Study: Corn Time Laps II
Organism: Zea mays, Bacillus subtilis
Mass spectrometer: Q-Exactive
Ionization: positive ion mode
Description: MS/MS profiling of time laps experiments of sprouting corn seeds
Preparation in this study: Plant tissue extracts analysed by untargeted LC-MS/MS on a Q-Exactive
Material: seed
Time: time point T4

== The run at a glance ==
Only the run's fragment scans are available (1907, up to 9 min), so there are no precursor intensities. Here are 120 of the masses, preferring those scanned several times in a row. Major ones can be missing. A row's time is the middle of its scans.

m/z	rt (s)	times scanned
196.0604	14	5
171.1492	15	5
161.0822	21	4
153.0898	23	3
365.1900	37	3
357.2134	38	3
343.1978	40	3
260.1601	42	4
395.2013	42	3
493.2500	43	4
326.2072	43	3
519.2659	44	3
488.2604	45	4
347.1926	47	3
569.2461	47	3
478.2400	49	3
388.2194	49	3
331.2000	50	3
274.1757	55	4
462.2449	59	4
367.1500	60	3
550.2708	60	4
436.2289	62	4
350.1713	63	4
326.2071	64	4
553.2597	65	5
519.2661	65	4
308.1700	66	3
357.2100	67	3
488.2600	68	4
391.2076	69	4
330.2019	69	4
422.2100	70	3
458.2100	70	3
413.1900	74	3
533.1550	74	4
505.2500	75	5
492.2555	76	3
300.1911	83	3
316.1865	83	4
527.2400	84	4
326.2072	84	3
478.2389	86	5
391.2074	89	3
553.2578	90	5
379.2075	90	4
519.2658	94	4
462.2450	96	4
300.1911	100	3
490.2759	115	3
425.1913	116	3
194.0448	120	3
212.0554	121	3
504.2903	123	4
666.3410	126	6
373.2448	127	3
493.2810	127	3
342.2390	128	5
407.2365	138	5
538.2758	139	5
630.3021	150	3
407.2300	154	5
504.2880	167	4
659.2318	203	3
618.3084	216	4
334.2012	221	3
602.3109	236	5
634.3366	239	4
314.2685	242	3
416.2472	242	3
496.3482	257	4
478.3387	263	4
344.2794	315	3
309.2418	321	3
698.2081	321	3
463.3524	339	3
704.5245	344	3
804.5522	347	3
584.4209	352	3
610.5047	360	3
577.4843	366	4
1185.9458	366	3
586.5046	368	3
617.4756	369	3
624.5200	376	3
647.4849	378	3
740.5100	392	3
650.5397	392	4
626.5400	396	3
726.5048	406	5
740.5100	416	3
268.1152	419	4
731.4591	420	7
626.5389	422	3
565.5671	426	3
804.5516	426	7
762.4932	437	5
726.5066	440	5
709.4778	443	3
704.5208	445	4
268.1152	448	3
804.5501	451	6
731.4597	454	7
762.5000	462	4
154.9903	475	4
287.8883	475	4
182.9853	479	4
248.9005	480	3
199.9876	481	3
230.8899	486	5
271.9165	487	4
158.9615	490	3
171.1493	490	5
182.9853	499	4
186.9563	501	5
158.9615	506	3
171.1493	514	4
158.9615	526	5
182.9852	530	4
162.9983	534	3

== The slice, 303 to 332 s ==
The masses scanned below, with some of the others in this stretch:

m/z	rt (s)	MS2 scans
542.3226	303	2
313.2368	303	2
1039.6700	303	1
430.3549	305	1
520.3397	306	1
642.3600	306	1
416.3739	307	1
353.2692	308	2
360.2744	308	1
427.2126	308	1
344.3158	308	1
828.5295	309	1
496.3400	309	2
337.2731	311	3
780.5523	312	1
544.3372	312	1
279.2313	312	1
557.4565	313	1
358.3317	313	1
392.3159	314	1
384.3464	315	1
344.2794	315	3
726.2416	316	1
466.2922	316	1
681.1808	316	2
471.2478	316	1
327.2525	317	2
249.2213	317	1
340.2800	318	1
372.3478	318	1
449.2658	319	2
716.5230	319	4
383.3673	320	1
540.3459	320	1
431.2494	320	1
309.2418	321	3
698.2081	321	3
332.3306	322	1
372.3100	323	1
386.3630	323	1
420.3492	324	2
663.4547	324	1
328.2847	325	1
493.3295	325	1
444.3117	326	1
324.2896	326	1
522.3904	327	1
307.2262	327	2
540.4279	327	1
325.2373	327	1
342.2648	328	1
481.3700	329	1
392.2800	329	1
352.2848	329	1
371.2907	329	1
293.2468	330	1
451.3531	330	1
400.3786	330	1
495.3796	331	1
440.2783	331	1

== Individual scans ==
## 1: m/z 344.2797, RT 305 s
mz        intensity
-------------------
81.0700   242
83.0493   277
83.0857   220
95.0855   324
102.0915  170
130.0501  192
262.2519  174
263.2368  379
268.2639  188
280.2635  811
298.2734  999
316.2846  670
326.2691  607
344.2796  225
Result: Composition C19H38NO4+; not identified further.
Peak formulas, by exact mass:
  81.0700 C6H9+
  83.0493 C5H7O+
  83.0857 C6H11+
  95.0855 C7H11+
  102.0915 C5H12NO+
  130.0501 C5H8NO3+
  262.2519 C18H32N+
  263.2368 C18H31O+
  268.2639 C17H34NO+ (C2H4O3 lost)
  280.2635 C18H34NO+ (CH2O2 + H2O lost)
  298.2734 C18H36NO2+ (CH2O2 lost)
  316.2846 C18H38NO3+ (CO lost)
  326.2691 C19H36NO3+ (H2O lost)
  344.2796 C19H38NO4+ precursor

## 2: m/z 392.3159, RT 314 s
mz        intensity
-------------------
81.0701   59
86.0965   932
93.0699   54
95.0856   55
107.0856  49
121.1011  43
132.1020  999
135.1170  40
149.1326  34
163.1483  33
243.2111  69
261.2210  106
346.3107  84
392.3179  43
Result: Ion C24H42NO3+, likely [M+H]+ of C24H41NO3; structure open. Likely class: Carboxylic acids and derivatives.
Peak formulas, by exact mass:
  81.0701 C6H9+
  86.0965 C5H12N+
  93.0699 C7H9+
  95.0856 C7H11+
  107.0856 C8H11+
  121.1011 C9H13+
  132.1020 C6H14NO2+
  243.2111 C18H27+
  261.2210 C18H29O+
  346.3107 C23H40NO+ (CH2O2 lost)
  392.3179 C24H42NO3+ precursor

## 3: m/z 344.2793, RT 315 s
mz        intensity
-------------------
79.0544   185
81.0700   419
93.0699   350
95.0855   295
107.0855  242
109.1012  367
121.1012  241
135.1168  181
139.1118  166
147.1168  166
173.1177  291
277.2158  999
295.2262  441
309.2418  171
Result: Composition C19H38NO4+; not identified further.
Peak formulas, by exact mass:
  79.0544 C6H7+
  81.0700 C6H9+
  93.0699 C7H9+
  95.0855 C7H11+
  107.0855 C8H11+
  109.1012 C8H13+
  121.1012 C9H13+
  135.1168 C10H15+
  139.1118 C9H15O+
  147.1168 C11H15+
  173.1177 C9H17O3+
  277.2158 C18H29O2+
  295.2262 C18H31O3+
  309.2418 C19H33O3+ (H2O + NH3 lost)

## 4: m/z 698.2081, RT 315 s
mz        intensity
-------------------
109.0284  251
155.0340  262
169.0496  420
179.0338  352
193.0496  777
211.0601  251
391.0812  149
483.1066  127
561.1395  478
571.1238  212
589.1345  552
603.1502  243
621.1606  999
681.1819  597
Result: Ion C34H36NO15+, likely [M+NH4]+ of C34H32O15; structure open. Likely class: Benzopyrans.
Peak formulas, by exact mass:
  109.0284 C6H5O2+
  155.0340 C7H7O4+
  169.0496 C8H9O4+
  179.0338 C9H7O4+
  193.0496 C10H9O4+
  211.0601 C10H11O5+
  391.0812 C22H15O7+
  561.1395 C30H25O11+
  571.1238 C31H23O11+
  589.1345 C31H25O12+
  603.1502 C32H27O12+
  621.1606 C32H29O13+ (C2H7NO2 lost)
  681.1819 C34H33O15+ (NH3 lost)
Ranked candidates for C34H32O15 [M+NH4]+:
  COC(=O)C12Oc3c(c(O)cc(C)c3-c3ccc4c(c3O)C(O)=C3C(=O)CC(C)C(O)C3(C(=O)OC)O4)C(O)=C1C(=O)CCC2OC(C)=O, p=0.05
  COC(=O)C12Oc3cc(C)c(-c4ccc(O)c5c4OC4(C(=O)OC)C(C(=O)CC(C)C4OC(C)=O)C5=O)c(O)c3C(=O)C1C(=O)CCC2O, p=0.05
  not listed, p=0.90

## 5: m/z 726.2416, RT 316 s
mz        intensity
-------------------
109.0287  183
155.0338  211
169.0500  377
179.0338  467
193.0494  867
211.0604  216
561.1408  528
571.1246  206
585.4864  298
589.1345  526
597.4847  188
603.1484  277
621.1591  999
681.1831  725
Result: Mass differences fit C2H7N to 681.1831. By mass alone: 109.0287 C6H5O2+. Formula: undetermined. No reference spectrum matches.

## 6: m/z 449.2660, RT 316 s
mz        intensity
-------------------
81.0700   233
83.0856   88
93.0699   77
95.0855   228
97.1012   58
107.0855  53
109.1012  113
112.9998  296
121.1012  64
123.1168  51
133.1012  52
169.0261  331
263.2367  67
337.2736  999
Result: Ion C22H42O7P+, likely [M+H]+ of C22H41O7P; structure open. Likely class: Glycerophospholipids.
Peak formulas, by exact mass:
  81.0700 C6H9+
  83.0856 C6H11+
  93.0699 C7H9+
  95.0855 C7H11+
  97.1012 C7H13+
  107.0855 C8H11+
  109.1012 C8H13+
  112.9998 CH6O4P+
  121.1012 C9H13+
  123.1168 C9H15+
  133.1012 C10H13+
  169.0261 C4H10O5P+
  263.2367 C18H31O+
  337.2736 C21H37O3+
Ranked candidates for C22H41O7P [M+H]+:
  CCCCCC=CCC=CCCCCCCCC(=O)OCC(O)COP(=O)(O)OC, p=0.44
  CCCCCC=CCC=CCCCCCCCC(=O)OC(CO)COP(=O)(O)OC (in silico), p=0.05
  not listed, p=0.51

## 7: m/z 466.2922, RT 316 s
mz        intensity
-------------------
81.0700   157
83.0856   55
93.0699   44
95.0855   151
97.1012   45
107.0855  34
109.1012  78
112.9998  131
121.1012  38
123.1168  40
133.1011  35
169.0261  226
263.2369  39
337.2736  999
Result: Comes out with scan 6, and together they fit one molecule, C22H41O7P, as [M+H]+ there and [M+NH4]+ here. Tentatively CCCCCC=CCC=CCCCCCCCC(=O)OCC(O)COP(=O)(O)OC or a related isomer (C22H41O7P, [M+NH4]+).
Peak formulas, by exact mass:
  81.0700 C6H9+
  83.0856 C6H11+
  93.0699 C7H9+
  95.0855 C7H11+
  97.1012 C7H13+
  109.1012 C8H13+
  112.9998 CH6O4P+
  169.0261 C4H10O5P+
  337.2736 C21H37O3+

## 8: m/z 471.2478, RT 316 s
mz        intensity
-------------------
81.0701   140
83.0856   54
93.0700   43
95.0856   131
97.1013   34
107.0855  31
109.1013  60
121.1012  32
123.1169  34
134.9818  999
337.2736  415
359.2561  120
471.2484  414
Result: Comes out with scan 7, and the two masses fit one molecule, C22H41O7P, as [M+NH4]+ there and [M+Na]+ here. That would make the ion C22H41NaO7P+.
Peak formulas, by exact mass:
  81.0701 C6H9+
  83.0856 C6H11+
  93.0700 C7H9+
  95.0856 C7H11+
  109.1013 C8H13+
  134.9818 CH5NaO4P+
  337.2736 C21H37O3+
  359.2561 C21H36NaO3+
  471.2484 C22H41NaO7P+ precursor
Ranked candidates for C22H41O7P [M+Na]+:
  CCCCCC=CCC=CCCCCCCCC(=O)OCC(O)COP(=O)(O)OC, p=0.43
  CCCCCC=CCC=CCCCCCCCC(=O)OC(CO)COP(=O)(O)OC (in silico), p=0.06
  not listed, p=0.51

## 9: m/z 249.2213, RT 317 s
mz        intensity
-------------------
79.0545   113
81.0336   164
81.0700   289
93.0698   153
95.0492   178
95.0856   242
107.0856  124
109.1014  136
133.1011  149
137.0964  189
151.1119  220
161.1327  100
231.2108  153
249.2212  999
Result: Composition C17H29O+; not identified further.
Peak formulas, by exact mass:
  79.0545 C6H7+
  81.0336 C5H5O+
  81.0700 C6H9+
  93.0698 C7H9+
  95.0492 C6H7O+
  95.0856 C7H11+
  107.0856 C8H11+
  109.1014 C8H13+
  133.1011 C10H13+
  137.0964 C9H13O+
  151.1119 C10H15O+ (C7H14 lost)
  161.1327 C12H17+ (C5H12O lost)
  231.2108 C17H27+ (H2O lost)
  249.2212 C17H29O+ precursor

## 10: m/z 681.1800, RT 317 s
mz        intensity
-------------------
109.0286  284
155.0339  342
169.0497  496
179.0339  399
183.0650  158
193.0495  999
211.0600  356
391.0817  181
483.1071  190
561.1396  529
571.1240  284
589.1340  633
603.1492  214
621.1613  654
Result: Elutes with scan 4, and the two masses fit one molecule, C34H32O15, as [M+NH4]+ there and [M+H]+ here. So this ion is probably C34H33O15+.
Peak formulas, by exact mass:
  109.0286 C6H5O2+
  155.0339 C7H7O4+
  169.0497 C8H9O4+
  179.0339 C9H7O4+
  183.0650 C9H11O4+
  193.0495 C10H9O4+
  211.0600 C10H11O5+
  391.0817 C22H15O7+
  483.1071 C28H19O8+
  561.1396 C30H25O11+
  571.1240 C31H23O11+
  589.1340 C31H25O12+ (C3H8O3 lost)
  603.1492 C32H27O12+ (C2H6O3 lost)
  621.1613 C32H29O13+ (C2H4O2 lost)

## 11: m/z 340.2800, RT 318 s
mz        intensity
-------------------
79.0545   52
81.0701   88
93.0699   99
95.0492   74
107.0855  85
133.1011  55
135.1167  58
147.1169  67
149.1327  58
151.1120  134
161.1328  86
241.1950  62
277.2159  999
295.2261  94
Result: By mass alone: 149.1327 C11H17+, 135.1167 C10H15+, 133.1011 C10H13+, 107.0855 C8H11+, 95.0492 C6H7O+, 93.0699 C7H9+, 81.0701 C6H9+, 79.0545 C6H7+. Formula: undetermined. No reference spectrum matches.

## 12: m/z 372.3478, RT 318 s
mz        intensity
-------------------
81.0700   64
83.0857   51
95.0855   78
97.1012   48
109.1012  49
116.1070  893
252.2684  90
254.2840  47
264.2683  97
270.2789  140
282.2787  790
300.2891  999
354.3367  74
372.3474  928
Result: Ion C22H46NO3+, likely [M+H]+ of C22H45NO3; structure open.
Peak formulas, by exact mass:
  81.0700 C6H9+
  83.0857 C6H11+
  95.0855 C7H11+
  97.1012 C7H13+
  109.1012 C8H13+
  116.1070 C6H14NO+
  252.2684 C17H34N+
  254.2840 C17H36N+
  270.2789 C17H36NO+
  282.2787 C18H36NO+ (C4H10O2 lost)
  300.2891 C18H38NO2+ (C4H8O lost)
  354.3367 C22H44NO2+ (H2O lost)
  372.3474 C22H46NO3+ precursor

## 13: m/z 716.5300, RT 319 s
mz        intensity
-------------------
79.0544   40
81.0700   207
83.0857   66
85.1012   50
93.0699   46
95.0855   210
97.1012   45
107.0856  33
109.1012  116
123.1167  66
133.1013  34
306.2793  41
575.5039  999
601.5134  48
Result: Formula candidates: C39H74NO10+ 0.80. Assuming C39H74NO10+: fragments: 575.5039 C37H67O4+, 306.2793 C20H36NO+, 123.1167 C9H15+, 109.1012 C8H13+, 97.1012 C7H13+, 95.0855 C7H11+, 93.0699 C7H9+, 85.1012 C6H13+, 83.0857 C6H11+, 81.0700 C6H9+. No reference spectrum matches.

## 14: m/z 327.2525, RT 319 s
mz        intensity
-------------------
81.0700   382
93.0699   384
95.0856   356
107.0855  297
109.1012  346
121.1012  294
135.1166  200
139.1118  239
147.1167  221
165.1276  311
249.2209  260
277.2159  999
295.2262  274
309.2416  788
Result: Ion C19H35O4+, likely [M+H]+ of C19H34O4; structure open.
Peak formulas, by exact mass:
  81.0700 C6H9+
  93.0699 C7H9+
  95.0856 C7H11+
  107.0855 C8H11+
  109.1012 C8H13+
  121.1012 C9H13+
  135.1166 C10H15+
  139.1118 C9H15O+
  147.1167 C11H15+
  165.1276 C11H17O+
  249.2209 C17H29O+ (C2H6O3 lost)
  277.2159 C18H29O2+
  295.2262 C18H31O3+ (CH4O lost)
  309.2416 C19H33O3+ (H2O lost)
Ranked candidates for C19H34O4 [M+H]+:
  methyl 9,12-dioxooctadecanoate, CCCCCCC(=O)CCC(=O)CCCCCCCC(=O)OC, p=0.22
  methyl 8,11-dioxooctadecanoate, CCCCCCCC(=O)CCC(=O)CCCCCCC(=O)OC, p=0.03
  not listed, p=0.75

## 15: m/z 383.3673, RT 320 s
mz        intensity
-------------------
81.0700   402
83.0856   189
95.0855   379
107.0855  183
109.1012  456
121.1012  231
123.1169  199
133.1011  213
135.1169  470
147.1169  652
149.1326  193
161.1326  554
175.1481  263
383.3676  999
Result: Composition C28H47+; not identified further.
Peak formulas, by exact mass:
  81.0700 C6H9+
  83.0856 C6H11+
  95.0855 C7H11+
  107.0855 C8H11+
  109.1012 C8H13+
  121.1012 C9H13+
  123.1169 C9H15+
  133.1011 C10H13+
  135.1169 C10H15+
  147.1169 C11H15+
  149.1326 C11H17+
  161.1326 C12H17+
  175.1481 C13H19+
  383.3676 C28H47+ precursor
Ranked candidates:
  Campesterol, CC(C)C(C)CCC(C)C1CCC2C3CC=C4CC(O)CCC4(C)C3CCC12C as [M+H-H2O]+, p=0.26
  6alpha-hydroxycampestanol, CC(C)C(C)CCC(C)C1CCC2C3CC(O)C4CC(O)CCC4(C)C3CCC12C as [M+H-2H2O]+, p=0.04
  not listed, p=0.70

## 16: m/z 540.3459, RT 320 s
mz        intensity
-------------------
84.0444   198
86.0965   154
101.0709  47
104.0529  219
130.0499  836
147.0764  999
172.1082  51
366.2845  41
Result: Ion C28H50N3O5S+, likely [M+H]+ of C28H49N3O5S; structure open.
Peak formulas, by exact mass:
  84.0444 C4H6NO+
  86.0965 C5H12N+
  101.0709 C4H9N2O+
  104.0529 C4H10NS+
  130.0499 C5H8NO3+
  147.0764 C5H11N2O3+
  172.1082 C7H14N3O2+
  366.2845 C22H40NOS+
Ranked candidates for C28H49N3O5S [M+H]+:
  CCCCCC=CCC=CCCCCCCCC(=O)NC(CCSC)C(=O)NC(CCC(N)=O)C(=O)O (in silico), p=0.21
  not listed, p=0.79

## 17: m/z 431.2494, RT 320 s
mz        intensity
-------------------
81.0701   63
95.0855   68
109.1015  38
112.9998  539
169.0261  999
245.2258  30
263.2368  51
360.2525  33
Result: By mass alone: 95.0855 C7H11+, 81.0701 C6H9+. Formula: undetermined. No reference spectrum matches.

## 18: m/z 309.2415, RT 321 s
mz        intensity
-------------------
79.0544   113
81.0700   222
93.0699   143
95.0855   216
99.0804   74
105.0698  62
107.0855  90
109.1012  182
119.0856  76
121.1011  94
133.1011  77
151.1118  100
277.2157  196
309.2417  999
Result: Elutes with scan 14, and together they fit one molecule, C19H34O4, as [M+H]+ there and [M+H-H2O]+ here. That would make the ion C19H33O3+.
Peak formulas, by exact mass:
  79.0544 C6H7+
  81.0700 C6H9+
  93.0699 C7H9+
  95.0855 C7H11+
  99.0804 C6H11O+
  105.0698 C8H9+
  107.0855 C8H11+
  109.1012 C8H13+
  119.0856 C9H11+
  121.1011 C9H13+
  133.1011 C10H13+
  151.1118 C10H15O+
  277.2157 C18H29O2+ (CH4O lost)
  309.2417 C19H33O3+ precursor

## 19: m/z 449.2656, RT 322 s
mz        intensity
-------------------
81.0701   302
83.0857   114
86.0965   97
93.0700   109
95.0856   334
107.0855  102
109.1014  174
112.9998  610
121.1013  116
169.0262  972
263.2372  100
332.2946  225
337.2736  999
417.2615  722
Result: Elutes with scan 7, and the two masses fit one molecule, C22H41O7P, as [M+NH4]+ there and [M+H]+ here. So this ion is probably C22H42O7P+.
Peak formulas, by exact mass:
  81.0701 C6H9+
  83.0857 C6H11+
  93.0700 C7H9+
  95.0856 C7H11+
  107.0855 C8H11+
  109.1014 C8H13+
  112.9998 CH6O4P+
  121.1013 C9H13+
  169.0262 C4H10O5P+
  263.2372 C18H31O+
  337.2736 C21H37O3+
Ranked candidates for C22H41O7P [M+H]+:
  CCCCCC=CCC=CCCCCCCCC(=O)OCC(O)COP(=O)(O)OC, p=0.46
  CCCCCC=CCC=CCCCCCCCC(=O)OC(CO)COP(=O)(O)OC (in silico), p=0.06
  not listed, p=0.48

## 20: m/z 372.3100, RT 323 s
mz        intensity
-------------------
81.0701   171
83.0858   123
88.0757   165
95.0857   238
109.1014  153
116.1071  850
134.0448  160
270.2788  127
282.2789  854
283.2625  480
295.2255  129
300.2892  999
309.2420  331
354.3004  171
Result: Best ion formula, uncertain: C21H42NO4+.
Peak formulas, by exact mass:
  81.0701 C6H9+
  83.0858 C6H11+
  88.0757 C4H10NO+
  95.0857 C7H11+
  109.1014 C8H13+
  116.1071 C6H14NO+
  134.0448 C4H8NO4+
  270.2788 C17H36NO+
  282.2789 C18H36NO+ (C3H6O3 lost)
  283.2625 C18H35O2+ (C3H7NO2 lost)
  295.2255 C18H31O3+
  300.2892 C18H38NO2+ (C3H4O2 lost)
  309.2420 C19H33O3+
  354.3004 C21H40NO3+ (H2O lost)

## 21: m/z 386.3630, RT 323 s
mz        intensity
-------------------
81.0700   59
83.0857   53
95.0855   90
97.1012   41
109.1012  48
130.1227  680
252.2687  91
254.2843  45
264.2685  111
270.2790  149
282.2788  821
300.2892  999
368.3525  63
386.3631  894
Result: Ion C23H48NO3+, likely [M+H]+ of C23H47NO3; structure open.
Peak formulas, by exact mass:
  81.0700 C6H9+
  83.0857 C6H11+
  95.0855 C7H11+
  97.1012 C7H13+
  109.1012 C8H13+
  130.1227 C7H16NO+
  252.2687 C17H34N+
  254.2843 C17H36N+
  270.2790 C17H36NO+
  282.2788 C18H36NO+
  300.2892 C18H38NO2+ (C5H10O lost)
  368.3525 C23H46NO2+ (H2O lost)
  386.3631 C23H48NO3+ precursor

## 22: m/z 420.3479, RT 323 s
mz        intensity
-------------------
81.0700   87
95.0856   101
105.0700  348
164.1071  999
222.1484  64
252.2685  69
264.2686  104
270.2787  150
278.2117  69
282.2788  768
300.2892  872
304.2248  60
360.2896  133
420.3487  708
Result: Ion C26H46NO3+, likely [M+H]+ of C26H45NO3; structure open.
Peak formulas, by exact mass:
  81.0700 C6H9+
  95.0856 C7H11+
  105.0700 C8H9+
  164.1071 C10H14NO+
  222.1484 C13H20NO2+
  252.2685 C17H34N+
  264.2686 C18H34N+
  270.2787 C17H36NO+
  278.2117 C17H28NO2+
  282.2788 C18H36NO+
  300.2892 C18H38NO2+
  360.2896 C23H38NO2+ (C3H8O lost)
  420.3487 C26H46NO3+ precursor

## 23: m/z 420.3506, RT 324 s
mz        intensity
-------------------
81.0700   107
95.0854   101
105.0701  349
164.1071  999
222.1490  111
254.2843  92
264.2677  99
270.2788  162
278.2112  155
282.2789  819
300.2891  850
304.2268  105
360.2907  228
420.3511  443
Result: Best ion formula, uncertain: C23H50NO3S+.
Peak formulas, by exact mass:
  81.0700 C6H9+
  95.0854 C7H11+
  105.0701 C8H9+
  254.2843 C17H36N+
  270.2788 C17H36NO+
  282.2789 C18H36NO+
  300.2891 C18H38NO2+
  420.3511 C23H50NO3S+ precursor

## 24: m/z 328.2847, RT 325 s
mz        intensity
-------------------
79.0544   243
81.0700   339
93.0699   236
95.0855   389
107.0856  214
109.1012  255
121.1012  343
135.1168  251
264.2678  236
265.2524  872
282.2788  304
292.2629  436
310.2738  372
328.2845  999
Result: Composition C19H38NO3+; not identified further.
Peak formulas, by exact mass:
  79.0544 C6H7+
  81.0700 C6H9+
  93.0699 C7H9+
  95.0855 C7H11+
  107.0856 C8H11+
  109.1012 C8H13+
  121.1012 C9H13+
  135.1168 C10H15+
  264.2678 C18H34N+ (CH2O2 + H2O lost)
  265.2524 C18H33O+ (CH5NO2 lost)
  282.2788 C18H36NO+ (CH2O2 lost)
  292.2629 C19H34NO+ (2 H2O lost)
  310.2738 C19H36NO2+ (H2O lost)
  328.2845 C19H38NO3+ precursor

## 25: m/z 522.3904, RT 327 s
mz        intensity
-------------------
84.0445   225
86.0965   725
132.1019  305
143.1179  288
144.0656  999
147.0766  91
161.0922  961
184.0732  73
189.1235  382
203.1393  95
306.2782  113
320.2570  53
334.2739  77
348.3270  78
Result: Ion C29H52N3O5+, likely [M+H]+ of C29H51N3O5; structure open.
Peak formulas, by exact mass:
  84.0445 C4H6NO+
  86.0965 C5H12N+
  132.1019 C6H14NO2+
  143.1179 C7H15N2O+
  144.0656 C6H10NO3+
  147.0766 C5H11N2O3+
  161.0922 C6H13N2O3+
  189.1235 C8H17N2O3+
  203.1393 C9H19N2O3+
  306.2782 C20H36NO+
  320.2570 C20H34NO2+
  334.2739 C21H36NO2+
  348.3270 C23H42NO+

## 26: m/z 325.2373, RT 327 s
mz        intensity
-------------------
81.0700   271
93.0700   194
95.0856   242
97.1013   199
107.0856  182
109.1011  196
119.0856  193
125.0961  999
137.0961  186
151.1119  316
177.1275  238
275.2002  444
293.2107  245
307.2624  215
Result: Ion C19H33O4+, likely [M+H]+ of C19H32O4; structure open.
Peak formulas, by exact mass:
  81.0700 C6H9+
  93.0700 C7H9+
  95.0856 C7H11+
  97.1013 C7H13+
  107.0856 C8H11+
  109.1011 C8H13+
  119.0856 C9H11+
  125.0961 C8H13O+
  137.0961 C9H13O+
  151.1119 C10H15O+
  177.1275 C12H17O+
  275.2002 C18H27O2+
  293.2107 C18H29O3+ (CH4O lost)

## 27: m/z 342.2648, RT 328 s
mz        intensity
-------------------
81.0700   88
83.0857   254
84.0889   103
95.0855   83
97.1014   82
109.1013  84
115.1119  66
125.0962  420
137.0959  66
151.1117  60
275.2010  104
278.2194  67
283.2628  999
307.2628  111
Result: Elutes with scan 26, and together they fit one molecule, C19H32O4, as [M+H]+ there and [M+NH4]+ here. That would make the ion C19H36NO4+.
Peak formulas, by exact mass:
  81.0700 C6H9+
  83.0857 C6H11+
  95.0855 C7H11+
  97.1014 C7H13+
  109.1013 C8H13+
  115.1119 C7H15O+
  125.0962 C8H13O+
  137.0959 C9H13O+
  151.1117 C10H15O+
  275.2010 C18H27O2+
  283.2628 C18H35O2+ (CHNO2 lost)

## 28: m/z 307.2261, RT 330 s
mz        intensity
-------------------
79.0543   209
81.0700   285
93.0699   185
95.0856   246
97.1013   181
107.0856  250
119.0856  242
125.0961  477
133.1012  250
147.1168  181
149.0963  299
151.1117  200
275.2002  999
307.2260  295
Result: Comes out with scan 26, and together they fit one molecule, C19H32O4, as [M+H]+ there and [M+H-H2O]+ here. The ion is then C19H31O3+.
Peak formulas, by exact mass:
  79.0543 C6H7+
  81.0700 C6H9+
  93.0699 C7H9+
  95.0856 C7H11+
  97.1013 C7H13+
  107.0856 C8H11+
  119.0856 C9H11+
  125.0961 C8H13O+
  133.1012 C10H13+
  147.1168 C11H15+
  149.0963 C10H13O+
  151.1117 C10H15O+
  275.2002 C18H27O2+ (CH4O lost)
  307.2260 C19H31O3+ precursor

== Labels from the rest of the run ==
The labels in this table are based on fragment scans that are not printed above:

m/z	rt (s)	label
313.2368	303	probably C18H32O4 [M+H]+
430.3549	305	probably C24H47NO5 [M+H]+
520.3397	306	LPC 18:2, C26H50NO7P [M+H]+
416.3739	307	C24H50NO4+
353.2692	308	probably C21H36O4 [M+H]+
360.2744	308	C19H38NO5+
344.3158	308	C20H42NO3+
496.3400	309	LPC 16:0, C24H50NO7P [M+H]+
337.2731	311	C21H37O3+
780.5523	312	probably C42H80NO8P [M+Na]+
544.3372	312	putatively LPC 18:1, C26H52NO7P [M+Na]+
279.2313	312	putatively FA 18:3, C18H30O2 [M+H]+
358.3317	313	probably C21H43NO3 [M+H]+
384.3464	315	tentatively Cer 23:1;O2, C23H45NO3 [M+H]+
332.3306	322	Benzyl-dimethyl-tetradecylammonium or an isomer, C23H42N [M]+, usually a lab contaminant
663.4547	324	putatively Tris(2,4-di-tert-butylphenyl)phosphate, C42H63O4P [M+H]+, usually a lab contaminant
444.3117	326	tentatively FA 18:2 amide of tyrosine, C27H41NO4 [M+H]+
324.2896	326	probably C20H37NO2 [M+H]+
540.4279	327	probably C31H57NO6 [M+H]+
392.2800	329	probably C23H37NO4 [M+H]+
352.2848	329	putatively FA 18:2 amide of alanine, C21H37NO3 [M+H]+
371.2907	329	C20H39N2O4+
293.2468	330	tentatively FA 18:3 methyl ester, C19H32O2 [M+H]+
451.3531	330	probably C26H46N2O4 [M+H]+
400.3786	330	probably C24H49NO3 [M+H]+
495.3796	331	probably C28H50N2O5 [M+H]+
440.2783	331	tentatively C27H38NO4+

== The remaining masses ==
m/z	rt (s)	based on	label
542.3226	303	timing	probably [M+Na]+ of the molecule that gives 520.3397 (LPC 18:2)
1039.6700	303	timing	probably [2M+H]+ of the molecule that gives 520.3397 (LPC 18:2)
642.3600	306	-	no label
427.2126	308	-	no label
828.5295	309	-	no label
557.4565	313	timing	probably [2M+H]+ of the molecule that gives 279.2313 (putatively FA 18:3)
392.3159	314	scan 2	probably C24H41NO3 [M+H]+
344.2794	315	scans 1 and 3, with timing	probably [M+NH4]+ of the molecule that gives 327.2525 (C19H34O4)
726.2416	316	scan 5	no label
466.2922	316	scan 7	tentatively CCCCCC=CCC=CCCCCCCCC(=O)OCC(O)COP(=O)(O)OC or an isomer, C22H41O7P [M+NH4]+
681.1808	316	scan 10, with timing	probably [M+H]+ of the molecule that gives 698.2081 (C34H32O15)
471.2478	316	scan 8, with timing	probably [M+Na]+ of the molecule that gives 466.2922 (tentatively CCCCCC=CCC=CCCCCCCCC(=O)OCC(O)COP(=O)(O)OC or an isomer)
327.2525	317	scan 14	probably C19H34O4 [M+H]+
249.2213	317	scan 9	C17H29O+
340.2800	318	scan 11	no label
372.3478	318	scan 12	probably C22H45NO3 [M+H]+
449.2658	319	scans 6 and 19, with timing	probably [M+H]+ of the molecule that gives 466.2922 (tentatively CCCCCC=CCC=CCCCCCCCC(=O)OCC(O)COP(=O)(O)OC or an isomer)
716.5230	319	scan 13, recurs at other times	no label (perhaps background, or a peak's tail)
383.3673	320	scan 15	C28H47+
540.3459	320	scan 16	probably C28H49N3O5S [M+H]+
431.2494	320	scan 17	no label
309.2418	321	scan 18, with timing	probably [M+H-H2O]+ of the molecule that gives 327.2525 (C19H34O4)
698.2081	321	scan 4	probably C34H32O15 [M+NH4]+
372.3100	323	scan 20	tentatively C21H42NO4+
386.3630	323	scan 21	probably C23H47NO3 [M+H]+
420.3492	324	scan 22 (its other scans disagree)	probably C26H45NO3 [M+H]+
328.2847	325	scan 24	C19H38NO3+
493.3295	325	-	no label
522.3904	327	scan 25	probably C29H51N3O5 [M+H]+
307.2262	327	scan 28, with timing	probably [M+H-H2O]+ of the molecule that gives 325.2373 (C19H32O4)
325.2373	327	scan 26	probably C19H32O4 [M+H]+
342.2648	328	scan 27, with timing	probably [M+NH4]+ of the molecule that gives 325.2373 (C19H32O4)
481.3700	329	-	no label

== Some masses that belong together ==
- At 306 s, 3 masses probably come from one molecule, LPC 18:2 (C26H50NO7P): 520.3397 [M+H]+, 542.3226 [M+Na]+ and 1039.6700 [2M+H]+.
- At 312 s, 2 masses probably come from one molecule, putatively FA 18:3 (C18H30O2): 279.2313 [M+H]+ and 557.4565 [2M+H]+.
- At 316 s, 3 masses probably come from one molecule, tentatively CCCCCC=CCC=CCCCCCCCC(=O)OCC(O)COP(=O)(O)OC or an isomer (C22H41O7P): 466.2922 [M+NH4]+, 449.2658 [M+H]+ and 471.2478 [M+Na]+.
- At 317 s, 3 masses probably come from one molecule, C19H34O4: 327.2525 [M+H]+, 344.2794 [M+NH4]+ and 309.2418 [M+H-H2O]+.
- At 321 s, 2 masses probably come from one molecule, C34H32O15: 698.2081 [M+NH4]+ and 681.1808 [M+H]+.
- At 327 s, 3 masses probably come from one molecule, C19H32O4: 325.2373 [M+H]+, 342.2648 [M+NH4]+ and 307.2262 [M+H-H2O]+.